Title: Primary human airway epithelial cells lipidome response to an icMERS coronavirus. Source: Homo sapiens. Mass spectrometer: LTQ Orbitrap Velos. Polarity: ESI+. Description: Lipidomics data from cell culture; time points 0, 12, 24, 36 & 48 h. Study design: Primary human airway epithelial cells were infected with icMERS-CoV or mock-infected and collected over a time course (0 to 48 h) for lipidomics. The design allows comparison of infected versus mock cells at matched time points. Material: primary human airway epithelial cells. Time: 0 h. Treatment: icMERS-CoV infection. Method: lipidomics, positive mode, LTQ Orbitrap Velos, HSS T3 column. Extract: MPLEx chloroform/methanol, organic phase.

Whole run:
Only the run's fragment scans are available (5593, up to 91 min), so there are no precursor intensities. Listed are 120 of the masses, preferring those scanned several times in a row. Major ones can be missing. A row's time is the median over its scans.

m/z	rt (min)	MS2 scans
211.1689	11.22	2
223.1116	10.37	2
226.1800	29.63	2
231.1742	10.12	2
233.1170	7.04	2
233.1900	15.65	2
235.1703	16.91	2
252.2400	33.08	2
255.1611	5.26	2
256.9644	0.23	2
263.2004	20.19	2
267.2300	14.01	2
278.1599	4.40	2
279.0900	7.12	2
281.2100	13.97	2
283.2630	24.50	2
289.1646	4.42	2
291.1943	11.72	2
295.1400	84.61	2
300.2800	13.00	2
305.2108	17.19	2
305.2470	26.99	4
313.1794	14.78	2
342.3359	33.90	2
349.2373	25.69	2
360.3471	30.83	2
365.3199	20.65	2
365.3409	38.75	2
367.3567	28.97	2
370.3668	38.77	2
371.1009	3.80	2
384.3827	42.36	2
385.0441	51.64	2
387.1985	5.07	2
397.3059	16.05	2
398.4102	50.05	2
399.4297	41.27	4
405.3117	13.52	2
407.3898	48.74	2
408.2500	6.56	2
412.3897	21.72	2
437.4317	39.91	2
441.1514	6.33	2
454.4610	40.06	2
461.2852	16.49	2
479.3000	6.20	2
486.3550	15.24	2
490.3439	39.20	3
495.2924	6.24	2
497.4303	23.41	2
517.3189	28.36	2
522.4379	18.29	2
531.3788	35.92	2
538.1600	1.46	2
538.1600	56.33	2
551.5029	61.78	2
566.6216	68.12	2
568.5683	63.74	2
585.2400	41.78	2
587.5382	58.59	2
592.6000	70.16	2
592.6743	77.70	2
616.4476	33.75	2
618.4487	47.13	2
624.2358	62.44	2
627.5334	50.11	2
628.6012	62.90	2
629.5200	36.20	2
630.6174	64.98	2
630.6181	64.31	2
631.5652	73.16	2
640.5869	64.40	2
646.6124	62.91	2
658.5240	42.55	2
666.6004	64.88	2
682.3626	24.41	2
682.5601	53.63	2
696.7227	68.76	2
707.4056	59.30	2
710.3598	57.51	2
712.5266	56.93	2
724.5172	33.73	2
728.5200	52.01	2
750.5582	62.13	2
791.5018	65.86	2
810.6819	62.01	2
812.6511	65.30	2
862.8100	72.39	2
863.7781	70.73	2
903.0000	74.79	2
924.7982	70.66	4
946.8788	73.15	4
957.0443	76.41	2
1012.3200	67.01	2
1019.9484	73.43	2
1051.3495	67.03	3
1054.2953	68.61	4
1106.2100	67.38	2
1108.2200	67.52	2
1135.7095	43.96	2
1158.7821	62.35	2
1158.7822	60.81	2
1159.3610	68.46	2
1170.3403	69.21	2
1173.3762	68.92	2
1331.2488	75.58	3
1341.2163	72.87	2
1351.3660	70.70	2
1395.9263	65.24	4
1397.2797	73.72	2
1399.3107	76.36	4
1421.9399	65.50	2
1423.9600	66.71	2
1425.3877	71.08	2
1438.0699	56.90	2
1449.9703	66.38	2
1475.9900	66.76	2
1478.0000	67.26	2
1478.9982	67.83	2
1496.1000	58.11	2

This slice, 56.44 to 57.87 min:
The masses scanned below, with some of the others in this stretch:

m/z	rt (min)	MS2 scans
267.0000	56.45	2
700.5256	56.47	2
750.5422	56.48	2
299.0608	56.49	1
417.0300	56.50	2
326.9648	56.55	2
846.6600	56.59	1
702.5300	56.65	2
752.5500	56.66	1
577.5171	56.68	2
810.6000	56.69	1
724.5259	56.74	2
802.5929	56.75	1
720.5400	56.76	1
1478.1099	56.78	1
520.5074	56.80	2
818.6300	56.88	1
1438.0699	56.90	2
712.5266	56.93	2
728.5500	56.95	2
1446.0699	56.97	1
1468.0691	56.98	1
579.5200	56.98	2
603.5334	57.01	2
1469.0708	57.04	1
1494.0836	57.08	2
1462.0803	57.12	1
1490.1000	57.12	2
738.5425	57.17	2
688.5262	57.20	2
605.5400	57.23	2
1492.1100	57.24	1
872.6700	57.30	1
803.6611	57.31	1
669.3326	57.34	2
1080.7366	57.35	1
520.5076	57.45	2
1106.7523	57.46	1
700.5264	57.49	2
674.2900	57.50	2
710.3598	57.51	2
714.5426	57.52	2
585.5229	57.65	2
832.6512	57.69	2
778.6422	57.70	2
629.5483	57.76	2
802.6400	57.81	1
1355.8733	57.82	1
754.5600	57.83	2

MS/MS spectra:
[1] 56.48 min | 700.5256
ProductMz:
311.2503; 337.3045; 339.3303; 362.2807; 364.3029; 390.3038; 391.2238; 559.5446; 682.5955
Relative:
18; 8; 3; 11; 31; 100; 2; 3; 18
Likely formula C39H74NO7P ([M+H]+, ion C39H75NO7P+). Confidence 0.92. Likely class: Glycerophospholipids. This scan alone may not settle the call.
Annotated peaks: 362.2807 C19H41NO3P+

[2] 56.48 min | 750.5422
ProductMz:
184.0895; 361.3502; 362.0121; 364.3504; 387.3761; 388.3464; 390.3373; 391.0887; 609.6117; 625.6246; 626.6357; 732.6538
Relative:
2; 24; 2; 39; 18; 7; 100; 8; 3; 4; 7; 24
Ion formula C43H77NO7P+; adduct and structure open. Confidence 0.98. Likely class: Glycerophospholipids. This scan alone may not settle the call.
Annotated peaks: 390.3373 C25H44NO2+

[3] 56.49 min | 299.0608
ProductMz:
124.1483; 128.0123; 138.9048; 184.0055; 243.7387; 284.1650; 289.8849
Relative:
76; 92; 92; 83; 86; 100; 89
Best ion formula, uncertain: C12H16N2O3PS+.

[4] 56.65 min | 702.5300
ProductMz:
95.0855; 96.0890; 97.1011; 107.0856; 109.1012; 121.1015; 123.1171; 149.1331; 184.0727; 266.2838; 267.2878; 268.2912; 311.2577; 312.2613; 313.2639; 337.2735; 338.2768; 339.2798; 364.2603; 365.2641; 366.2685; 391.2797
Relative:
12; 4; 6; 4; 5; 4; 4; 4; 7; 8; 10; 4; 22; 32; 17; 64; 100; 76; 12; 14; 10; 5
Small ions: 109.1012 C8H13+, 97.1011 C7H13+, 95.0855 C7H11+. Formula: undetermined. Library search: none.

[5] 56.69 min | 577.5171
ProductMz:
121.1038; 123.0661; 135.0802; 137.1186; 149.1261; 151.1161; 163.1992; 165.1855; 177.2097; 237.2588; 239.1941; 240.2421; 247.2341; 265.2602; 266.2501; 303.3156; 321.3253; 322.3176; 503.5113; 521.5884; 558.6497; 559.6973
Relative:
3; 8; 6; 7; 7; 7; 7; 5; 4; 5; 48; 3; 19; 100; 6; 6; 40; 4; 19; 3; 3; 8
Ion formula C37H69O4+; adduct and structure open. This scan alone may not settle the call.

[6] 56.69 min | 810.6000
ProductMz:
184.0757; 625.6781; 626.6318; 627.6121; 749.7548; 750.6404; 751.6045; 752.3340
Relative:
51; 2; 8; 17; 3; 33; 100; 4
Ion formula C46H85NO8P+; adduct and structure open.

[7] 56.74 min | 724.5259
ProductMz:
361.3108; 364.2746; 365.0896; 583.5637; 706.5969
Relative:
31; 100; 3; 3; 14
Ion formula C41H75NO7P+; adduct and structure open. Confidence 0.97. Likely class: Glycerophospholipids. This scan alone may not settle the call.
Annotated peaks: 361.3108 C24H41O2+

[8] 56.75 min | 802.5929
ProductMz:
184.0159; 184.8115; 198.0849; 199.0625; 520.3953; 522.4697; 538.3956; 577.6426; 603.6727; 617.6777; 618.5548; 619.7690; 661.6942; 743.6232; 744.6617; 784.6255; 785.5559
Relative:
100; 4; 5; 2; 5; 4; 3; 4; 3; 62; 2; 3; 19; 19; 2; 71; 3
Best ion formula, uncertain: C44H85NO9P+. This scan alone may not settle the call. Much of the strong signal is not assigned to this ion.

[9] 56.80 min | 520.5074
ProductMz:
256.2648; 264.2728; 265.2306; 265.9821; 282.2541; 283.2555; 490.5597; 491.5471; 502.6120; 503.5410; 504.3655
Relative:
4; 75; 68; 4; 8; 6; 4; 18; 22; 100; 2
Best ion formula, uncertain: C34H66NO2+. Much of the strong signal is not assigned to this ion.

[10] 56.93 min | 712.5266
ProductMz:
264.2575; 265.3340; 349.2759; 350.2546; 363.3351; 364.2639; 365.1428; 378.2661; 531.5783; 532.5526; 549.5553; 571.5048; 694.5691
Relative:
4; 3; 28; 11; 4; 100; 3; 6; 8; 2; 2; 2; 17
Best ion formula, uncertain: C40H75NO7P+.
Annotated peaks: 364.2639 C25H34NO+; 349.2759 C25H35N+•

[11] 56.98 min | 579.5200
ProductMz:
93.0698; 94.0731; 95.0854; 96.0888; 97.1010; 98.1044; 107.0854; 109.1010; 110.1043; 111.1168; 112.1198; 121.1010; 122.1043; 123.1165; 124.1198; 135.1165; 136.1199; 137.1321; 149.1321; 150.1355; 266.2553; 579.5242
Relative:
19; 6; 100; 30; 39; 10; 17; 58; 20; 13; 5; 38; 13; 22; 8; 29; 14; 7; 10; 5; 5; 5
Small ions: 149.1321 C11H17+, 137.1321 C10H17+, 135.1165 C10H15+, 123.1165 C9H15+, 121.1010 C9H13+, 111.1168 C8H15+, 109.1010 C8H13+, 107.0854 C8H11+, 97.1010 C7H13+, 95.0854 C7H11+, 93.0698 C7H9+. Formula: undetermined. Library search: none.

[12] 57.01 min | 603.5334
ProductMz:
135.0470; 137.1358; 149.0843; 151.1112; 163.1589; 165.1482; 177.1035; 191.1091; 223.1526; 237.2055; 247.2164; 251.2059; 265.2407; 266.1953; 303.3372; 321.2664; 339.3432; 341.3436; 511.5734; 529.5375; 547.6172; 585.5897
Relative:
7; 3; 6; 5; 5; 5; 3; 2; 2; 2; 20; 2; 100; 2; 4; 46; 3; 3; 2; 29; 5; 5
Ion formula C39H71O4+; adduct and structure open. This scan alone may not settle the call. Much of the strong signal is not assigned to this ion.

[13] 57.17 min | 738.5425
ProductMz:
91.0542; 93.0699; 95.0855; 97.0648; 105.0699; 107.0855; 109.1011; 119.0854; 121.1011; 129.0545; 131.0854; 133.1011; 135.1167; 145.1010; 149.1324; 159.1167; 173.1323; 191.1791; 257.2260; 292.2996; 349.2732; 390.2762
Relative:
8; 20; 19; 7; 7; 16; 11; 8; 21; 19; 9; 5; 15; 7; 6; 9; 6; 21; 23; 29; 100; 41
Likely formula C42H76NO7P ([M+H]+, ion C42H77NO7P+). Confidence 0.98. Likely class: Glycerophospholipids.
Annotated peaks: 390.2762 C20H41NO4P+; 349.2732 C22H37O3+; 292.2996 C20H38N+; 257.2260 C19H29+; 191.1791 C14H23+; 173.1323 C13H17+; 159.1167 C12H15+; 149.1324 C11H17+; 145.1010 C11H13+; 135.1167 C10H15+; 133.1011 C10H13+; 131.0854 C10H11+; 129.0545 C6H9O3+; 121.1011 C9H13+; 119.0854 C9H11+; 109.1011 C8H13+; 107.0855 C8H11+; 105.0699 C8H9+; 97.0648 C6H9O+; 95.0855 C7H11+; 93.0699 C7H9+; 91.0542 C7H7+

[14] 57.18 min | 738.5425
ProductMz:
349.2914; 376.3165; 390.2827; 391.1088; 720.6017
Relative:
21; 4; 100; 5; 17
Best ion formula, uncertain: C42H77NO7P+.

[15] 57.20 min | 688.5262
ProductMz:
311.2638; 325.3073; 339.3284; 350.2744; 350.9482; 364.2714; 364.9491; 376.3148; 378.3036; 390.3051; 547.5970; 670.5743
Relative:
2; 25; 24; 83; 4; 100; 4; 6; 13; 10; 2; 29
Ion formula C38H75NO7P+; adduct and structure open. This scan alone may not settle the call.

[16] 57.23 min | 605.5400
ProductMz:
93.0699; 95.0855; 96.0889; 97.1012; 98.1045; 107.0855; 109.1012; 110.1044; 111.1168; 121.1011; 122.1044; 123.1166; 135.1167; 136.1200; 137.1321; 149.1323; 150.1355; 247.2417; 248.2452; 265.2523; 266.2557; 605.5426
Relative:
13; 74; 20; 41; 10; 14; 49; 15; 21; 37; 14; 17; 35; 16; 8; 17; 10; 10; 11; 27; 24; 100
Small ions: 149.1323 C11H17+, 137.1321 C10H17+, 135.1167 C10H15+, 123.1166 C9H15+, 121.1011 C9H13+, 111.1168 C8H15+, 109.1012 C8H13+, 107.0855 C8H11+, 97.1012 C7H13+, 95.0855 C7H11+, 93.0699 C7H9+. Ranked ion formulas (unconfirmed): C41H69N2O+, score 0.09. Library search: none.

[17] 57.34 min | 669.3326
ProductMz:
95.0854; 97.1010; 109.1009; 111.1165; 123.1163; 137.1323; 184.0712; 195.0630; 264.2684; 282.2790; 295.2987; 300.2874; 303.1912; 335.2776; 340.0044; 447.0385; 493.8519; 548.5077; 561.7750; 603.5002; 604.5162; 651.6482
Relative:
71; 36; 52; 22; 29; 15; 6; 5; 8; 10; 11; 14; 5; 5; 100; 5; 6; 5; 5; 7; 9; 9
Small ions: 137.1323 C10H17+, 123.1163 C9H15+, 111.1165 C8H15+, 109.1009 C8H13+, 97.1010 C7H13+, 95.0854 C7H11+. Formula: undetermined. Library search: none.

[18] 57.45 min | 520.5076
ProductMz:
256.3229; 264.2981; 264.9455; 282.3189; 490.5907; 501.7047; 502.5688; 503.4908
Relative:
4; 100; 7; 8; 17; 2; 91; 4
Ion formula C34H66NO2+; adduct and structure open. This scan alone may not settle the call. Much of the strong signal is not assigned to this ion.

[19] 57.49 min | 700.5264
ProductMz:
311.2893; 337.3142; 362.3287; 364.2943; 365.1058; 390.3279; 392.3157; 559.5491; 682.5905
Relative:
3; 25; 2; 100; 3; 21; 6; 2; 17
Ion formula C39H75NO7P+; adduct and structure open. This scan alone may not settle the call.

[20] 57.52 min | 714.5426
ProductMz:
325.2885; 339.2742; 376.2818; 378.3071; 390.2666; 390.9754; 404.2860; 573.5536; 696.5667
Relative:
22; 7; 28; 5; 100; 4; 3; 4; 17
Ion formula C40H77NO7P+; adduct and structure open. Confidence 0.97. Likely class: Glycerophospholipids. This scan alone may not settle the call.
Annotated peaks: 325.2885 C24H37+

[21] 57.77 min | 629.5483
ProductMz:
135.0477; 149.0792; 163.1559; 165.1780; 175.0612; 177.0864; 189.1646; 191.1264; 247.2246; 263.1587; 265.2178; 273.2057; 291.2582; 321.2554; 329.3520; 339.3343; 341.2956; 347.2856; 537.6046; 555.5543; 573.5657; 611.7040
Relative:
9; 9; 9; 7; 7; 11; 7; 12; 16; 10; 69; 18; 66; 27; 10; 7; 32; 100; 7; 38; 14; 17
Ion formula C41H73O4+; adduct and structure open. This scan alone may not settle the call.

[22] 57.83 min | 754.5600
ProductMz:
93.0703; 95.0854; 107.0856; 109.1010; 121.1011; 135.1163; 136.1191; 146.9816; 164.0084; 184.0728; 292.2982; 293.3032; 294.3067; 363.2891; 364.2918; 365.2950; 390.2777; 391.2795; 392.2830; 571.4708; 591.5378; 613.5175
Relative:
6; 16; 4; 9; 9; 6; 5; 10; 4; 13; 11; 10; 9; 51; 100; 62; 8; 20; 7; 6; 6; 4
Small ions: 135.1163 C10H15+, 121.1011 C9H13+, 109.1010 C8H13+, 95.0854 C7H11+, 93.0703 C7H9+. Formula: undetermined. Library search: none.

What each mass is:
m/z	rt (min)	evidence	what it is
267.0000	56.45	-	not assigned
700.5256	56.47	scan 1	probably C39H74NO7P [M+H]+
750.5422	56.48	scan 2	probably C43H77NO7P+
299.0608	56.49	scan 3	tentatively C12H16N2O3PS+
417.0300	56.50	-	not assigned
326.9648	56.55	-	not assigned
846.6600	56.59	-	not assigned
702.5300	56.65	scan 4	not assigned
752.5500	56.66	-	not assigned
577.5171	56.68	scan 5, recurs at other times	probably C37H69O4+ (perhaps background, or a peak's tail)
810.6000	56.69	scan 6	probably C46H85NO8P+
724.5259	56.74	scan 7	probably C41H75NO7P+
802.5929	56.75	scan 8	tentatively C44H85NO9P+ (the spectrum may be mixed)
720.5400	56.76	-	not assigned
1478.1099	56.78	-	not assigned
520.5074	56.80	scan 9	tentatively C34H66NO2+ (the spectrum may be mixed)
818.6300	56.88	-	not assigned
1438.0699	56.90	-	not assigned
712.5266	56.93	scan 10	tentatively C40H75NO7P+
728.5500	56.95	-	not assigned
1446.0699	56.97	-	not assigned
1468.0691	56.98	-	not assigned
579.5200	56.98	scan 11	not assigned
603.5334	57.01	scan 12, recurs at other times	probably C39H71O4+ (the spectrum may be mixed) (perhaps background, or a peak's tail)
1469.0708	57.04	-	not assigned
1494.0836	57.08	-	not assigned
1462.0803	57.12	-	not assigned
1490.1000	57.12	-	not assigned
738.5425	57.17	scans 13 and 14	probably C42H76NO7P [M+H]+
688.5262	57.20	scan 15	probably C38H75NO7P+
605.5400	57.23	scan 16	not assigned
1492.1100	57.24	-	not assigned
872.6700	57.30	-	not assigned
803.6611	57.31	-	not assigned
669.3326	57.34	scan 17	not assigned
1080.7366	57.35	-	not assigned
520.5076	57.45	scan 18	probably C34H66NO2+ (the spectrum may be mixed)
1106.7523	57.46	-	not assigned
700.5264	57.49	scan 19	probably C39H75NO7P+
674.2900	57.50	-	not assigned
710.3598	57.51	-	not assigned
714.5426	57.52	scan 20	probably C40H77NO7P+
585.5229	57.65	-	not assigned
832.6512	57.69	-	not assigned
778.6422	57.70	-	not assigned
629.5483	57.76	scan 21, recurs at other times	probably C41H73O4+ (perhaps background, or a peak's tail)
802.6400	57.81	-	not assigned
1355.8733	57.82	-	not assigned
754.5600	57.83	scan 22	not assigned